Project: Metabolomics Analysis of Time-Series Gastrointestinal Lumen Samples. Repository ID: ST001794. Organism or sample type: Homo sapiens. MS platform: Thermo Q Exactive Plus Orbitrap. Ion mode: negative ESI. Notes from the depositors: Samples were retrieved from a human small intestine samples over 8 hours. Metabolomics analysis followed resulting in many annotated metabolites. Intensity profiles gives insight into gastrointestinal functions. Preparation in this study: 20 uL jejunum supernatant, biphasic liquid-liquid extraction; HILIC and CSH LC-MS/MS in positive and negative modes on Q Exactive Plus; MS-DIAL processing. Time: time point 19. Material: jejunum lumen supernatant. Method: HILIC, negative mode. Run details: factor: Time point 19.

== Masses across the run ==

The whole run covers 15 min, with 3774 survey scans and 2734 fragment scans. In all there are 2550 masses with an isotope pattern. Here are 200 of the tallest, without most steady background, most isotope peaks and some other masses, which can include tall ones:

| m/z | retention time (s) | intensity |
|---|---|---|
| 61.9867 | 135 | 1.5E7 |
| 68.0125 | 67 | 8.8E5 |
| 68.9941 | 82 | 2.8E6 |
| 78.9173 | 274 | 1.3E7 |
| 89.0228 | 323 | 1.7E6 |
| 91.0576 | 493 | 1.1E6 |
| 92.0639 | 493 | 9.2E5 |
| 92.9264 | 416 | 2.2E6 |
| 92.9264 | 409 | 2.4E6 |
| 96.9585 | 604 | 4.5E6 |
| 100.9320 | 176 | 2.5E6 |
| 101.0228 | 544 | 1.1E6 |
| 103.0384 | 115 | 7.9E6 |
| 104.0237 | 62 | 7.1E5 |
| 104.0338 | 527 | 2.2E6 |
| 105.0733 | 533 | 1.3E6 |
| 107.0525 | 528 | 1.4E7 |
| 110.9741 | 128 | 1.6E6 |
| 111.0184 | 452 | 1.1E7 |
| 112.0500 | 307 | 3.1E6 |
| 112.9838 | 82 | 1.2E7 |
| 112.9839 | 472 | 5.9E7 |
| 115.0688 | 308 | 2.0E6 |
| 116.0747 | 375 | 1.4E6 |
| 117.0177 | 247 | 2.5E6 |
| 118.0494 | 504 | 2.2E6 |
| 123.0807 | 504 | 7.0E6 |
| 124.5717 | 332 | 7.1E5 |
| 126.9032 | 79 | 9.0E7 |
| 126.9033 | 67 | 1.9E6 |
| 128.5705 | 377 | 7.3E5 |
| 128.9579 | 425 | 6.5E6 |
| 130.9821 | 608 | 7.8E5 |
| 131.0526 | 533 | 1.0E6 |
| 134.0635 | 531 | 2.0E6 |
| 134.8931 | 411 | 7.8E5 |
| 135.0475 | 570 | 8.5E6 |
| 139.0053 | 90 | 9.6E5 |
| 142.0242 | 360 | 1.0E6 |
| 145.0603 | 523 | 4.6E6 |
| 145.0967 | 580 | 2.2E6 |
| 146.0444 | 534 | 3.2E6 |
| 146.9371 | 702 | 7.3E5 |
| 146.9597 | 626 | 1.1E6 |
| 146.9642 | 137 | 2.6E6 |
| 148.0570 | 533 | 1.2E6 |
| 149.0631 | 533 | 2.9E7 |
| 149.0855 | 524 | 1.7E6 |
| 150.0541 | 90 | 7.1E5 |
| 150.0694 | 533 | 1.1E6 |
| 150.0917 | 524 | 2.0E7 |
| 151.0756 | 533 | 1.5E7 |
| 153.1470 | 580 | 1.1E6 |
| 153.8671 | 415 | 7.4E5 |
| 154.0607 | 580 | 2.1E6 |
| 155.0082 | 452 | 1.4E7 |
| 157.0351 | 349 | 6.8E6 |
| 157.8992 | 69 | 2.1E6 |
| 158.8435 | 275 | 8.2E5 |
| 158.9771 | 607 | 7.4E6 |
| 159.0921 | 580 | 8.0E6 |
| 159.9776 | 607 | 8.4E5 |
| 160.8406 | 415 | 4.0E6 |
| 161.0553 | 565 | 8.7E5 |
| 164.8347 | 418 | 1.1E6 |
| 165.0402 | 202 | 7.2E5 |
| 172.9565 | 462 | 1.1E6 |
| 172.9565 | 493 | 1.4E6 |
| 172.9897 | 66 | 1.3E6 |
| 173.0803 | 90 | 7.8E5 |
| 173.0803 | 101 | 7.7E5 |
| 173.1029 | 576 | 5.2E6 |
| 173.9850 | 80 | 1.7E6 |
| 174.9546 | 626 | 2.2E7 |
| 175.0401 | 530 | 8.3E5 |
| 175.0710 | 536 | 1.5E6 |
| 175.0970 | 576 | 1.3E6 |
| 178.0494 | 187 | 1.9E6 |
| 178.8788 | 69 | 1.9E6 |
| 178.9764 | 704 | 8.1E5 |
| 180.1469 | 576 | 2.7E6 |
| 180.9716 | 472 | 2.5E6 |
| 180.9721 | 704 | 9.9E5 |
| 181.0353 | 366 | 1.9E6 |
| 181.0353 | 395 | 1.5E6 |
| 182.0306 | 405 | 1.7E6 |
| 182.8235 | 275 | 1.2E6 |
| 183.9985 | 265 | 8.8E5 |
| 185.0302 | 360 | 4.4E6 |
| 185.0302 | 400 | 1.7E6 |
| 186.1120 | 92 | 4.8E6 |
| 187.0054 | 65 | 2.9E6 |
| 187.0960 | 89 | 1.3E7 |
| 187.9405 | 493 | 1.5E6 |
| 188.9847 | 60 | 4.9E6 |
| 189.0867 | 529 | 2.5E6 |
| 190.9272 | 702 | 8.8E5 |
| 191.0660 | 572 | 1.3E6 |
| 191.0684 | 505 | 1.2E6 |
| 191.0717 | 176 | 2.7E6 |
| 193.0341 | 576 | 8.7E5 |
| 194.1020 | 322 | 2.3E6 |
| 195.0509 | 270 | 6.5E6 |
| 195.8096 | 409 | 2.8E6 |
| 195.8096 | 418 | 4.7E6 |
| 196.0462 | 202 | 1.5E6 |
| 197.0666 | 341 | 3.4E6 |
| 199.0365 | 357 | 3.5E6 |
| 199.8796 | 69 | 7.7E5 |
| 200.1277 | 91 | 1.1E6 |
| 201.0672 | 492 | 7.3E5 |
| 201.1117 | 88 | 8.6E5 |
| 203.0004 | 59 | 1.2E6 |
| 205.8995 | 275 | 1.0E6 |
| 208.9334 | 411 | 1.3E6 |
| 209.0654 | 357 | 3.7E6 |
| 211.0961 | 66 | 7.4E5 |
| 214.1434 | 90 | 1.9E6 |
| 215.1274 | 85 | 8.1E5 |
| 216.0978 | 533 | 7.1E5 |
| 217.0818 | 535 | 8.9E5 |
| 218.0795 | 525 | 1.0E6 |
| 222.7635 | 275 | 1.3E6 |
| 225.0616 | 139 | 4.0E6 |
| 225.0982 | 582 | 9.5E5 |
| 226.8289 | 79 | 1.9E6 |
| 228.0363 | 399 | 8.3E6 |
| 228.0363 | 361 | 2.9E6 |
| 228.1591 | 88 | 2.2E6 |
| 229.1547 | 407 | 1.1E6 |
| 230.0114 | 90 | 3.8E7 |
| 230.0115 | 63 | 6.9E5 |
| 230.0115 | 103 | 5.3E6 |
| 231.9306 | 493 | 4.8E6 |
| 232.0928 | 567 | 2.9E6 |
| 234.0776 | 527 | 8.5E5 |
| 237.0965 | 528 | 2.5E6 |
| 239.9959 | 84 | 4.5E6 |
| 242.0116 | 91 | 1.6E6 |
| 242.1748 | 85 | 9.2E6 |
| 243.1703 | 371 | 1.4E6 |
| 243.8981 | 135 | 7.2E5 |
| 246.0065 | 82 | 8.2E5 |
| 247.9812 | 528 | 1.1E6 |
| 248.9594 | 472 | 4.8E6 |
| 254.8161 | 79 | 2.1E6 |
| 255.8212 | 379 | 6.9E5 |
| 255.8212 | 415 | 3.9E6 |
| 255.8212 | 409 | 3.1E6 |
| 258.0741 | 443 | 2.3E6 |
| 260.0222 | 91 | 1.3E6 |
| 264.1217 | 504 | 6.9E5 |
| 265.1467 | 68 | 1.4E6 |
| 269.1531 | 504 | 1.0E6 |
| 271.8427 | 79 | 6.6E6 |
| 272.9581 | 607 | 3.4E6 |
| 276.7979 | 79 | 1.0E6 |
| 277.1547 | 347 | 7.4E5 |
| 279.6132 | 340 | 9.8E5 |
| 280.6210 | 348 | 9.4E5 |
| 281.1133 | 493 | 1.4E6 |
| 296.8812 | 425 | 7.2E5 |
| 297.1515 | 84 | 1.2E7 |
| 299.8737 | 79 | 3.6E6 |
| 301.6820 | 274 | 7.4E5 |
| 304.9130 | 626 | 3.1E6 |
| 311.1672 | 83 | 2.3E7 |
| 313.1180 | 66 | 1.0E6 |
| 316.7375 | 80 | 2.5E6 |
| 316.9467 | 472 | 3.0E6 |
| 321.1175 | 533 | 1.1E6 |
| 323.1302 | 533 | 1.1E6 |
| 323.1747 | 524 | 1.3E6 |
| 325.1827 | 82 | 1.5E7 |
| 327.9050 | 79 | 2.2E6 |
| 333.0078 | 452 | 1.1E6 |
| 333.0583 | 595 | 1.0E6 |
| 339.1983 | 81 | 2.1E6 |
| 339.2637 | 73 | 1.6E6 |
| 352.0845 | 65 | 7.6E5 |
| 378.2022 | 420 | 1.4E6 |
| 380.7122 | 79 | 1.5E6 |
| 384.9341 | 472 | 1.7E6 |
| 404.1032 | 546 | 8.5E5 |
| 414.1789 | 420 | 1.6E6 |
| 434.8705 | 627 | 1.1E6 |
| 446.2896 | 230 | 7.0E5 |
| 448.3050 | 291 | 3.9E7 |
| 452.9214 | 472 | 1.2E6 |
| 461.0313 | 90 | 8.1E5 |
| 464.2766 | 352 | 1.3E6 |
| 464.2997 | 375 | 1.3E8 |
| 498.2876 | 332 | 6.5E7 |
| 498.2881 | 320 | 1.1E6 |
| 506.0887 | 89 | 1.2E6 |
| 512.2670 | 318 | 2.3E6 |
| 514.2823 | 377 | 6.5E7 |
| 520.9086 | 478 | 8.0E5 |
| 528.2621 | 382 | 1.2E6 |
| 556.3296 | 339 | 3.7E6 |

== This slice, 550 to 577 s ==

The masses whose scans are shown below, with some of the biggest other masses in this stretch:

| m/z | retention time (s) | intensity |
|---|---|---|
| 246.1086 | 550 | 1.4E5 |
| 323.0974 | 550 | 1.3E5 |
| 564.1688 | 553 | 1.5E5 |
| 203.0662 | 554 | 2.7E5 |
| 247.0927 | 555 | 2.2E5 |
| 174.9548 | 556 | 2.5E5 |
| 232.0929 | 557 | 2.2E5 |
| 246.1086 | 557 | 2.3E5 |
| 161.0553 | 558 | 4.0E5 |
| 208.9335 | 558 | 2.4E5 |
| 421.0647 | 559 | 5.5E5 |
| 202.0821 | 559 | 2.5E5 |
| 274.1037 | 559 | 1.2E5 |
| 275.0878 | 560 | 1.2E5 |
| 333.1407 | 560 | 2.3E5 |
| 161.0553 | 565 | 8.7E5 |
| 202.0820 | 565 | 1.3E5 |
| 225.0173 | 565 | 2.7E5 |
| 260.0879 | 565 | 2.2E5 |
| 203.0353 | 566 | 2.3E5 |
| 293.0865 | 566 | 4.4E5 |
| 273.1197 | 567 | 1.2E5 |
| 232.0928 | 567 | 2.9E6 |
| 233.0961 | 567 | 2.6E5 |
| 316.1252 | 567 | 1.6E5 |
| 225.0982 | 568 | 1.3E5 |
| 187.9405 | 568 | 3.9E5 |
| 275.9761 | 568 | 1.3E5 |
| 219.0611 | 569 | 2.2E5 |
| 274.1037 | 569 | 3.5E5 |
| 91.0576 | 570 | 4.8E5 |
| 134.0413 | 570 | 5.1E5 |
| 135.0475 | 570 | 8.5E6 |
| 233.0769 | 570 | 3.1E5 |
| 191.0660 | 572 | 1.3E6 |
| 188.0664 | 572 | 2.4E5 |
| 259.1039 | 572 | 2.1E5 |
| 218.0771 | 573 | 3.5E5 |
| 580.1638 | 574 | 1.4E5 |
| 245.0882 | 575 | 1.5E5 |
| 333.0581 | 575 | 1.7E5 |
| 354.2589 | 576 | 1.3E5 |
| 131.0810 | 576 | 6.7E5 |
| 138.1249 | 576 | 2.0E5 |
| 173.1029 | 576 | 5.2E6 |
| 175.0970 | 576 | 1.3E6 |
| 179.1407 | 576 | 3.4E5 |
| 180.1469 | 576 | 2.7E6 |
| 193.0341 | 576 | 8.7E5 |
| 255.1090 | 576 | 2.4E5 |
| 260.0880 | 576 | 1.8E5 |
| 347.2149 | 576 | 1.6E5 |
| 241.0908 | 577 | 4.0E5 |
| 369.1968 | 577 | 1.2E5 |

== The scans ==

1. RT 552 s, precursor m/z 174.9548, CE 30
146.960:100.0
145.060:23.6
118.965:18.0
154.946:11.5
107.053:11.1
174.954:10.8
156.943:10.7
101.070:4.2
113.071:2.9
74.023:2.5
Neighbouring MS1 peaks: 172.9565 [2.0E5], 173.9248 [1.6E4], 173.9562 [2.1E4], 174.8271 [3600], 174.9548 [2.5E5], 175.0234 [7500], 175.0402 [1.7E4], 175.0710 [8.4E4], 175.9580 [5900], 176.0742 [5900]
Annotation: Reads as calcium adduct ion (CaC3H3O6-). A better scan would help confirm this. Estimated probability 0.87.

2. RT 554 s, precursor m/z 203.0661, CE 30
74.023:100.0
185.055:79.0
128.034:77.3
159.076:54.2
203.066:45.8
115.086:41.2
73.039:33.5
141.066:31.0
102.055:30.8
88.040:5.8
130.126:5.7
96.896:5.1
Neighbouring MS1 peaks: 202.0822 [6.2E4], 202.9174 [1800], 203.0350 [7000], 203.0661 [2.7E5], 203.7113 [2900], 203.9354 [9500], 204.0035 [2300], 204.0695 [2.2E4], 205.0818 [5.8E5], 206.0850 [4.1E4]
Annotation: Likely glycyl-glutamate, NCC(=O)NC(CCC(=O)O)C(=O)O or a close isomer (C7H12N2O5, [M-H]-). Estimated probability 0.77. Class: Carboxylic acids and derivatives.
Annotated peaks: 203.066 = C7H11N2O5- (precursor); 185.055 = C7H9N2O4- (H2O lost); 159.076 = C6H11N2O3- (CO2 lost); 141.066 = C6H9N2O2- (CH2O3 lost); 128.034 = C5H6NO3- (C2H5NO2 lost); 115.086 = C5H11N2O- (C2O4 lost); 102.055 = C4H8NO2-; 88.040 = C3H6NO2-; 74.023 = C2H4NO2-; 73.039 = C2H5N2O-

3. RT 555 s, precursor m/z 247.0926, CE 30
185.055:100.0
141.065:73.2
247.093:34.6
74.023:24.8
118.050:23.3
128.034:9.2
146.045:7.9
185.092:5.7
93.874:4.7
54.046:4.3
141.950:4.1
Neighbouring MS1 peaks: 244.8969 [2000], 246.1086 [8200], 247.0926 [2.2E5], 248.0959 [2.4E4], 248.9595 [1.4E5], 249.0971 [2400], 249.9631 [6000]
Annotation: Level 2: Glu-Thr | C9H16N2O6 | [M-H]- | CC(O)C(NC(=O)C(N)CCC(=O)O)C(=O)O Isomers are not excluded. (Organic acids and derivatives > Carboxylic acids and derivatives).
Annotated peaks: 247.093 = C9H15N2O6- (precursor); 185.092 = C8H13N2O3- (CH2O3 lost); 185.055 = C7H9N2O4- (C2H6O2 lost); 146.045 = C5H8NO4- (*C(=O)NC(C(=O)O)C(C)O); 141.065 = C6H9N2O2-; 128.034 = C5H6NO3- (*C(=O)C(N)CCC(=O)O); 118.050 = C4H8NO3- (*NC(C(=O)O)C(C)O); 74.023 = C2H4NO2- glycinate

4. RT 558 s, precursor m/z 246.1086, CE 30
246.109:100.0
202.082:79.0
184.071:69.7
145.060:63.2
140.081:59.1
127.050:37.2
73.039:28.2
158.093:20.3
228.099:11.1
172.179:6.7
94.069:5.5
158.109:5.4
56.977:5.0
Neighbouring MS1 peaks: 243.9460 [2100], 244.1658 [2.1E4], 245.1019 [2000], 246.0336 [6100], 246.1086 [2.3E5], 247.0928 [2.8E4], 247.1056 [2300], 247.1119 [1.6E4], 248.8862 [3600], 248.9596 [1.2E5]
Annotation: Tentatively H-thr-gln-oh, CC(O)C(N)C(=O)NC(CCC(N)=O)C(=O)O or a related isomer (C9H17N3O5, [M-H]-). Estimated probability 0.68. Class: Carboxylic acids and derivatives.
Annotated peaks: 246.109 = C9H16N3O5- (precursor); 202.082 = C7H12N3O4- (C2H4O lost); 184.071 = C7H10N3O3- (C2H6O2 lost); 145.060 = C5H9N2O3-; 140.081 = C6H10N3O-; 127.050 = C5H7N2O2-; 73.039 = C2H5N2O-

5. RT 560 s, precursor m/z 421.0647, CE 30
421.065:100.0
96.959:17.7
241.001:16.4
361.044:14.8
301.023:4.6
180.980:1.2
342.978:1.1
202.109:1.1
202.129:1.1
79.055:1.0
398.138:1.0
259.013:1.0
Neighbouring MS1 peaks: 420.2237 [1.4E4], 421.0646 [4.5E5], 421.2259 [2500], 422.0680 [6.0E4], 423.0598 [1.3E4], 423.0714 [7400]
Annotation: Ion formula C12H21O14S-; adduct and structure open. Estimated probability 0.97.
Annotated peaks: 421.065 = C12H21O14S- (precursor); 361.044 = C10H17O12S- (C2H4O2 lost); 301.023 = C8H13O10S-; 259.013 = C6H11O9S-; 241.001 = C6H9O8S-; 180.980 = C4H5O6S-; 96.959 = HO4S-; 79.055 = C6H7-

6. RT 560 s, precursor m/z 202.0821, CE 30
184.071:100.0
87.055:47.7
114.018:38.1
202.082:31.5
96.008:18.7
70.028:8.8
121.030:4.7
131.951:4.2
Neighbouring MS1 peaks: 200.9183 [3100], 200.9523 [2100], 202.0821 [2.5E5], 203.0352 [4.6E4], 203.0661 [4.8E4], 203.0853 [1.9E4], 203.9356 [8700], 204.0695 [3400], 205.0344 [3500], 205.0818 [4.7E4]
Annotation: Ion formula C7H12N3O4-; adduct and structure open. Estimated probability 0.99. Class: Carboxylic acids and derivatives.
Annotated peaks: 202.082 = C7H12N3O4- (precursor); 184.071 = C7H10N3O3- (H2O lost); 114.018 = C4H4NO3- (C3H8N2O lost); 96.008 = C4H2NO2-; 87.055 = C3H7N2O-; 70.028 = C3H4NO-

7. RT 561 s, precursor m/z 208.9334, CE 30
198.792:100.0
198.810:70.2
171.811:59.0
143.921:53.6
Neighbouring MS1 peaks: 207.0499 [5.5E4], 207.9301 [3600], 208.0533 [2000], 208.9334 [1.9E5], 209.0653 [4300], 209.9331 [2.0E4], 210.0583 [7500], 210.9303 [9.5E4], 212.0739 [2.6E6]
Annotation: Likely inorganic or metal-containing ion. Estimated probability 0.65.

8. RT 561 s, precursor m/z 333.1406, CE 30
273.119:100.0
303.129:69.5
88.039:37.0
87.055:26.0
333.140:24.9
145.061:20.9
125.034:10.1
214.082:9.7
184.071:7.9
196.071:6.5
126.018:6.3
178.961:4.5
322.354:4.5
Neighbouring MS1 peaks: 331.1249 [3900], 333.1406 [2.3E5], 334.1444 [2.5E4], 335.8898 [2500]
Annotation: Tentative composition C12H21N4O7-. Another ion of the same compound would help confirm this. Estimated probability 0.53.
Annotated peaks: 333.140 = C12H21N4O7- (precursor); 303.129 = C11H19N4O6- (CH2O lost); 273.119 = C10H17N4O5- (C2H4O2 lost); 196.071 = C8H10N3O3-; 184.071 = C7H10N3O3-; 145.061 = C5H9N2O3-; 126.018 = C5H4NO3-; 125.034 = C5H5N2O2-; 88.039 = C3H6NO2-; 87.055 = C3H7N2O-

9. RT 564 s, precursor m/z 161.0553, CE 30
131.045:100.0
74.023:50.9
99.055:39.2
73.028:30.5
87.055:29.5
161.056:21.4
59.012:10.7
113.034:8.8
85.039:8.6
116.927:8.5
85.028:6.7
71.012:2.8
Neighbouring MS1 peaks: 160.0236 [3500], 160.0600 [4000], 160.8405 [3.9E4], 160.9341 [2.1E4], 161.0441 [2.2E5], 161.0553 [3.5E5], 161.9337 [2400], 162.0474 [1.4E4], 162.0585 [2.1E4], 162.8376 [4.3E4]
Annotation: Mass differences fit CH2O to 131.045, C2H2O3 to 87.055. Formula: undetermined. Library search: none.

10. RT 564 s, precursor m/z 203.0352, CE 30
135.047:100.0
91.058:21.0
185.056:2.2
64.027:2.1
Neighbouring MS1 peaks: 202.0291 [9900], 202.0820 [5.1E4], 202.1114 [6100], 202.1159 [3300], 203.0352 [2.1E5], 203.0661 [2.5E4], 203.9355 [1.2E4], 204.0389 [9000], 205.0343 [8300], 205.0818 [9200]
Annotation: Ranked ion formulas (unconfirmed): C8H11O4S-, score 0.40. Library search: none.

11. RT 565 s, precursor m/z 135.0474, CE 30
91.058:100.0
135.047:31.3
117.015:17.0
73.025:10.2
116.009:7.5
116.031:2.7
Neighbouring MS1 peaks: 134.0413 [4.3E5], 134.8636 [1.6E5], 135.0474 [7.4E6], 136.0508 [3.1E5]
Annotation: Mass differences fit CO2 to 91.058. Ranked ion formulas (unconfirmed): C5H11O2S-, score 0.12. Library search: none.

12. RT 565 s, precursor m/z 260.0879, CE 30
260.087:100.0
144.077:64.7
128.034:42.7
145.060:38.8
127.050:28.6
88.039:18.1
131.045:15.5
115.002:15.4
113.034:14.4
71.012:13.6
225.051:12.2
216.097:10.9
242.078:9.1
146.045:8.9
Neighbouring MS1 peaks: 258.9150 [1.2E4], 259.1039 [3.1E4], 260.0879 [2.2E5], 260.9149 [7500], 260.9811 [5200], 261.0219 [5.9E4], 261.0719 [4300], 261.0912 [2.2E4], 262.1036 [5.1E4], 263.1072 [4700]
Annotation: Ion formula C9H14N3O6-; adduct and structure open. Estimated probability 1.00.
Annotated peaks: 260.087 = C9H14N3O6- (precursor); 242.078 = C9H12N3O5- (H2O lost); 225.051 = C9H9N2O5- (H2O + NH3 lost); 216.097 = C8H14N3O4- (CO2 lost); 146.045 = C5H8NO4-; 145.060 = C5H9N2O3-; 144.077 = C5H10N3O2-; 131.045 = C4H7N2O3-; 128.034 = C5H6NO3-; 127.050 = C5H7N2O2-; 115.002 = C4H3O4-; 113.034 = C4H5N2O2-; 88.039 = C3H6NO2-; 71.012 = C3H3O2-

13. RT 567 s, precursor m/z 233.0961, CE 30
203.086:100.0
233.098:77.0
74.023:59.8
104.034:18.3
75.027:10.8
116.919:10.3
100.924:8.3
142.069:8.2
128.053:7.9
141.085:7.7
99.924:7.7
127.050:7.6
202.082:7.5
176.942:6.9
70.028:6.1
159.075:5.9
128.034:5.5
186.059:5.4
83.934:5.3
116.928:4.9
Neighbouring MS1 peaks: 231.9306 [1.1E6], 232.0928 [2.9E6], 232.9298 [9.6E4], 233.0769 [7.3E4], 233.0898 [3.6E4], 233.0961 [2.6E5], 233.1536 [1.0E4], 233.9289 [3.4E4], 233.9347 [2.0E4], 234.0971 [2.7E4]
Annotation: Ion formula C8H14N3O5-; adduct and structure open. The selected precursor is its M+1 isotope peak.

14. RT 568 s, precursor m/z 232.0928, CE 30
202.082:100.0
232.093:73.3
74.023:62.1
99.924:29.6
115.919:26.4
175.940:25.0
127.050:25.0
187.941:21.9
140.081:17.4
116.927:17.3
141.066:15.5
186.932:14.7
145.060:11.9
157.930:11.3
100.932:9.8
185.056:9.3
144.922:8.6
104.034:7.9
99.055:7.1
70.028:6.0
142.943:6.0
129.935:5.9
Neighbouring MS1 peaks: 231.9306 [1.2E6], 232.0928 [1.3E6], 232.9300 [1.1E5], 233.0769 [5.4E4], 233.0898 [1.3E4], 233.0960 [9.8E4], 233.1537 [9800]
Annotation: Likely formula C8H15N3O5 ([M-H]-, ion C8H14N3O5-). Estimated probability 0.99. Class: Carboxylic acids and derivatives.
Annotated peaks: 232.093 = C8H14N3O5- (precursor); 202.082 = C7H12N3O4- (CH2O lost); 185.056 = C7H9N2O4- (CH5NO lost); 145.060 = C5H9N2O3- (C3H5NO2 lost); 141.066 = C6H9N2O2- (C2H5NO3 lost); 140.081 = C6H10N3O- (C2H4O4 lost); 127.050 = C5H7N2O2-; 104.034 = C3H6NO3-; 99.055 = C4H7N2O-; 74.023 = C2H4NO2-; 70.028 = C3H4NO-
Structure candidates for C8H15N3O5 [M-H]-, most likely first: Glutaminyl-serine, NC(=O)CCC(N)C(=O)NC(CO)C(=O)O (0.28); not listed (0.72)

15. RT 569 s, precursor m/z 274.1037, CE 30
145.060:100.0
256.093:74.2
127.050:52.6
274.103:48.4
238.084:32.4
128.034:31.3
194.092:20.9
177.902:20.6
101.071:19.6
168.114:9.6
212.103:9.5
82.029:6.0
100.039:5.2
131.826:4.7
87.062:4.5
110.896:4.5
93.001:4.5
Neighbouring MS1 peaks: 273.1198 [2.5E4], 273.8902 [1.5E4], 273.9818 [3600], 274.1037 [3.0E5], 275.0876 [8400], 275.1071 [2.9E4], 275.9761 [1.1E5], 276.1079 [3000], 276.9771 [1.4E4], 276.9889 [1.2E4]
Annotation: Formula C10H17N3O6, ion [M-H]-. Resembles gamma-Glutamylglutamine (C(CC(N)=O)C(NC(=O)CCC(N)C(=O)O)C(=O)O) but not peak for peak; possibly an isomer. Alternative with the same formula: Glu-Gln (NC(=O)CCC(NC(=O)C(N)CCC(=O)O)C(=O)O). Compound class: Organic acids and derivatives > Carboxylic acids and derivatives.
Annotated peaks: 274.103 = C10H16N3O6- (precursor); 256.093 = C10H14N3O5- (H2O lost); 212.103 = C9H14N3O3- (CH2O3 lost); 194.092 = C9H12N3O2- (CH4O4 lost); 145.060 = C5H9N2O3-; 128.034 = C5H6NO3-; 127.050 = C5H7N2O2-; 101.071 = C4H9N2O-; 82.029 = C4H4NO-

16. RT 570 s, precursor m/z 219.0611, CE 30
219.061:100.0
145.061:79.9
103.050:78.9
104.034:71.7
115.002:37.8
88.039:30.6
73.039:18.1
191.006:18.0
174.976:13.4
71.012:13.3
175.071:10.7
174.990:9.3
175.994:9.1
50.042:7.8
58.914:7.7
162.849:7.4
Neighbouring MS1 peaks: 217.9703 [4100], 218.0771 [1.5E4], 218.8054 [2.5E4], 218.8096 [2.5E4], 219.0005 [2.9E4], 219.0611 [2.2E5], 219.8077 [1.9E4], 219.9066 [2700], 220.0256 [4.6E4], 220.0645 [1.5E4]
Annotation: Tentatively H-ser-asp-oh, NC(CO)C(=O)NC(CC(=O)O)C(=O)O or a related isomer (C7H12N2O6, [M-H]-). Estimated probability 0.60. Class: Carboxylic acids and derivatives.
Annotated peaks: 219.061 = C7H11N2O6- (precursor); 175.071 = C6H11N2O4- (CO2 lost); 145.061 = C5H9N2O3- (C2H2O3 lost); 115.002 = C4H3O4-; 104.034 = C3H6NO3-; 103.050 = C3H7N2O2-; 88.039 = C3H6NO2-; 73.039 = C2H5N2O-; 71.012 = C3H3O2-

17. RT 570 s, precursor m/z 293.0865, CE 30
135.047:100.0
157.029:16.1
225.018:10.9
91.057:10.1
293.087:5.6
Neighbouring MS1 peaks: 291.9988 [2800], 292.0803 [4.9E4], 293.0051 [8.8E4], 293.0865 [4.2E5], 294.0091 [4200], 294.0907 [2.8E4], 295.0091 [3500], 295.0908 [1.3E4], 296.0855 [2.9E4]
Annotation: Ranked ion formulas (unconfirmed): C15H17O4S-, score 0.15. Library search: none.

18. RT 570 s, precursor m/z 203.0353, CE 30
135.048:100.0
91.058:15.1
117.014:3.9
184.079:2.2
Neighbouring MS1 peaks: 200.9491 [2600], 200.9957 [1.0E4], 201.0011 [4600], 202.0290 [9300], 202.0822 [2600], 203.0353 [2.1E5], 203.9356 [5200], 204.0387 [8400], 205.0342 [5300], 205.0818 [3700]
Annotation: Ranked ion formulas (unconfirmed): C8H11O4S-, score 0.33. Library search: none.

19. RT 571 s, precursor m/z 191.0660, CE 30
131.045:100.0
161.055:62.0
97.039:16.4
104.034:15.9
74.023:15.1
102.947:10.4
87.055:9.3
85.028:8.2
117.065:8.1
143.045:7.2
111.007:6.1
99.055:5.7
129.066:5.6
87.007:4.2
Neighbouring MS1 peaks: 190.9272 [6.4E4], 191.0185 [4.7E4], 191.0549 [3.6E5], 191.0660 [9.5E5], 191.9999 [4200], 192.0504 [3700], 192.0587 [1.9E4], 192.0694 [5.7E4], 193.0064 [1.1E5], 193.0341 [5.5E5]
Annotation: Ion formula C6H11N2O5-; adduct and structure open. Estimated probability 1.00. Class: Carboxylic acids and derivatives.
Annotated peaks: 161.055 = C5H9N2O4- (CH2O lost); 143.045 = C5H7N2O3- (CH4O2 lost); 131.045 = C4H7N2O3- (C2H4O2 lost); 129.066 = C5H9N2O2- (CH2O3 lost); 117.065 = C4H9N2O2- (C2H2O3 lost); 111.007 = C5H3O3-; 104.034 = C3H6NO3- (C3H5NO2 lost); 99.055 = C4H7N2O- (C2H4O4 lost); 97.039 = C4H5N2O- (C2H6O4 lost); 87.055 = C3H7N2O-; 87.007 = C3H3O3-; 85.028 = C4H5O2-; 74.023 = C2H4NO2-

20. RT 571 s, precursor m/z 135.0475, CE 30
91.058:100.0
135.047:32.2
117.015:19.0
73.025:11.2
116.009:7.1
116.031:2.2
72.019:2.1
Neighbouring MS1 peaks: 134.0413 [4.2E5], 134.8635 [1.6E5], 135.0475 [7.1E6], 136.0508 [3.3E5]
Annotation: Mass differences fit CO2 to 91.058. Ranked ion formulas (unconfirmed): C5H11O2S-, score 0.24. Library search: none.

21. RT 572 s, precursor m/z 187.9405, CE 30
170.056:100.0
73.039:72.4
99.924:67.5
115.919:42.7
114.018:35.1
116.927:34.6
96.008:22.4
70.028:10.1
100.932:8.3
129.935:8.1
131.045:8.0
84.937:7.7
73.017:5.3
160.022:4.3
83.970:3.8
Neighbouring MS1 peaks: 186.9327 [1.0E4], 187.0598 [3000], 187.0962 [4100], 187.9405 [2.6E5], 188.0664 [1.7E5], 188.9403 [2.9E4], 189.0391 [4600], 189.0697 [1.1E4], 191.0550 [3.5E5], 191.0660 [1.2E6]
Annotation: Likely metal adduct ion. Estimated probability 0.68.

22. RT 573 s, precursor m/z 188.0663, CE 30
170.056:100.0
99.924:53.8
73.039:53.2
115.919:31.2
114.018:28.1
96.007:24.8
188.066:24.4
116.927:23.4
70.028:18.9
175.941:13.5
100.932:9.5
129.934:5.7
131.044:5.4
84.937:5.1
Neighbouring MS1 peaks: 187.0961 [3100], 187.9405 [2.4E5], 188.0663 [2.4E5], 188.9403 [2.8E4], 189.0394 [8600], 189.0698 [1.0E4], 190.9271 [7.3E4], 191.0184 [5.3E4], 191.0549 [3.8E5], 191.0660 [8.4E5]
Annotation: Ion formula C6H10N3O4-; adduct and structure open. Estimated probability 0.94. Class: Carboxylic acids and derivatives. Possibly formed in the source.
Annotated peaks: 188.066 = C6H10N3O4- (precursor); 170.056 = C6H8N3O3- (H2O lost); 131.044 = C4H7N2O3- (C2H3NO lost); 114.018 = C4H4NO3- (C2H6N2O lost); 96.007 = C4H2NO2- (C2H8N2O2 lost); 73.039 = C2H5N2O-; 70.028 = C3H4NO-

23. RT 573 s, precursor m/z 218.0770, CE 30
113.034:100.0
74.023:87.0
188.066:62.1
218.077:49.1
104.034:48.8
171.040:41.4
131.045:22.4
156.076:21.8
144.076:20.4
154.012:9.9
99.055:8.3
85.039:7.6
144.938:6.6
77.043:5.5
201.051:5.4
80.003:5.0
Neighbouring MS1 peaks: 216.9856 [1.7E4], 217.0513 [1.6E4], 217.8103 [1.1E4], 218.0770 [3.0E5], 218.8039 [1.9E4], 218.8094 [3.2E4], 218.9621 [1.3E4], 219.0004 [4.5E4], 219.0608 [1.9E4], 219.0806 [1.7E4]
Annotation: Likely formula C7H13N3O5 ([M-H]-, ion C7H12N3O5-). Estimated probability 1.00.
Annotated peaks: 218.077 = C7H12N3O5- (precursor); 201.051 = C7H9N2O5- (NH3 lost); 188.066 = C6H10N3O4- (CH2O lost); 171.040 = C6H7N2O4- (CH5NO lost); 156.076 = C6H10N3O2- (CH2O3 lost); 154.012 = C6H4NO4-; 144.076 = C5H10N3O2- (C2H2O3 lost); 131.045 = C4H7N2O3- (C3H5NO2 lost); 113.034 = C4H5N2O2-; 104.034 = C3H6NO3-; 99.055 = C4H7N2O-; 85.039 = C3H5N2O-; 74.023 = C2H4NO2-
Structure candidates for C7H13N3O5 [M-H]-, most likely first: Gly-Gly-Ser, NCC(=O)NCC(=O)NC(CO)C(=O)O (0.35); Asparaginyl-Serine, NC(=O)CC(N)C(=O)NC(CO)C(=O)O (0.05); not listed (0.60)

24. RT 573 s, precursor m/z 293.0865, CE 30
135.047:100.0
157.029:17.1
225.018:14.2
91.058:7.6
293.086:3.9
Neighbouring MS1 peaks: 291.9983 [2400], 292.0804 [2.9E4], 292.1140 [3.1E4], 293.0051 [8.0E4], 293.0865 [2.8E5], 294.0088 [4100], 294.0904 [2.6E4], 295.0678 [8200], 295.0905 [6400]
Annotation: Ranked ion formulas (unconfirmed): C15H17O4S-, score 0.15. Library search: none.

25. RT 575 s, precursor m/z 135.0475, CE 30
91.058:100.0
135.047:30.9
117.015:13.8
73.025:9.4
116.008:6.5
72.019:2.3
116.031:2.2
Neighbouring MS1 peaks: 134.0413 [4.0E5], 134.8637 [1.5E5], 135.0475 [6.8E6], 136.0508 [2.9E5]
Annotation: Mass differences fit CO2 to 91.058. Ranked ion formulas (unconfirmed): C5H11O2S-, score 0.16. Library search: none.

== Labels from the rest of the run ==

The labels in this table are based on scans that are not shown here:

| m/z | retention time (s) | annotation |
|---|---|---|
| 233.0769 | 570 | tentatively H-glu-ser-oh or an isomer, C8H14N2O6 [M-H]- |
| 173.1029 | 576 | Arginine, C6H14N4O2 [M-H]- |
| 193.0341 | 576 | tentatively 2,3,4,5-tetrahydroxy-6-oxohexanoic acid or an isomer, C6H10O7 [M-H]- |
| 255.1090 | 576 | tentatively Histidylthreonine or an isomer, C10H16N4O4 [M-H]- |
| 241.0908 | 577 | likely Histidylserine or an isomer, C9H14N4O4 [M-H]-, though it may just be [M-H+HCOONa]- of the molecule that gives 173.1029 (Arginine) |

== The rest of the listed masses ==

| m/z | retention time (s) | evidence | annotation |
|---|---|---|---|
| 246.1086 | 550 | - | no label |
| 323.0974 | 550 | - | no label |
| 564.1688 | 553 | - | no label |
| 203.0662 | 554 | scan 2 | likely glycyl-glutamate or an isomer, C7H12N2O5 [M-H]- |
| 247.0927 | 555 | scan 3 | putatively Glu-Thr, C9H16N2O6 [M-H]- |
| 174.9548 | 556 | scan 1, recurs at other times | probably a calcium adduct ion (perhaps background, or a peak's tail) |
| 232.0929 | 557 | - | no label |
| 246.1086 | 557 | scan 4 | tentatively H-thr-gln-oh or an isomer, C9H17N3O5 [M-H]- |
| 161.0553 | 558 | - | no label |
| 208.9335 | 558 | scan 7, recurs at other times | probably an inorganic or metal-containing ion (perhaps background, or a peak's tail) |
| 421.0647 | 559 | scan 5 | C12H21O14S- |
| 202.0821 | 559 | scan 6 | C7H12N3O4- |
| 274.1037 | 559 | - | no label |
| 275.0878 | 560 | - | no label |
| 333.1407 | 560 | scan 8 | tentatively C12H21N4O7- |
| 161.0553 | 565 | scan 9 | no label |
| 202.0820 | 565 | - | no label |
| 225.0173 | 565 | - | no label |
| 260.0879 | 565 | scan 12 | C9H14N3O6- |
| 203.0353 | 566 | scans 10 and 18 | no label |
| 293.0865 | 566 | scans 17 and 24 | no label |
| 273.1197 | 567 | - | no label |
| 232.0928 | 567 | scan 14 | probably C8H15N3O5 [M-H]- |
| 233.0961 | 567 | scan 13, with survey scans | probably an isotope peak of 232.0928 |
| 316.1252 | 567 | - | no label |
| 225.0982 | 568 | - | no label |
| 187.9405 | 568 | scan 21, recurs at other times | probably a metal adduct ion (perhaps background, or a peak's tail) |
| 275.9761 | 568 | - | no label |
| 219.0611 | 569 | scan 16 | tentatively H-ser-asp-oh or an isomer, C7H12N2O6 [M-H]- |
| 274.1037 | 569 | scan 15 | tentatively gamma-Glutamylglutamine or an isomer, C10H17N3O6 [M-H]- |
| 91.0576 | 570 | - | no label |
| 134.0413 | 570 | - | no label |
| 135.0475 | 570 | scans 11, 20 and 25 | no label |
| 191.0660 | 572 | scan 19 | C6H11N2O5- |
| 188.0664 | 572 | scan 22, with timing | C6H10N3O4-, probably an in-source fragment of the molecule that gives 218.0771 (C7H13N3O5) |
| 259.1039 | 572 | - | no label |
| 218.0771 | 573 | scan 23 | probably C7H13N3O5 [M-H]- |
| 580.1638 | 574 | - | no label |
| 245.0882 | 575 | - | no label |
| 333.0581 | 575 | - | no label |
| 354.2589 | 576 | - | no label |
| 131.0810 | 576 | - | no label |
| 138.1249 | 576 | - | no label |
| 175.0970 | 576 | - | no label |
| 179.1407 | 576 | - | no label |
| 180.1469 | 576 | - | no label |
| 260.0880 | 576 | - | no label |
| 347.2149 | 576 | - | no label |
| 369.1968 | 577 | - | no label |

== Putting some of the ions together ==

- At 573 s, 2 masses probably come from one molecule, C7H13N3O5: 218.0771 [M-H]- and 188.0664 fragment.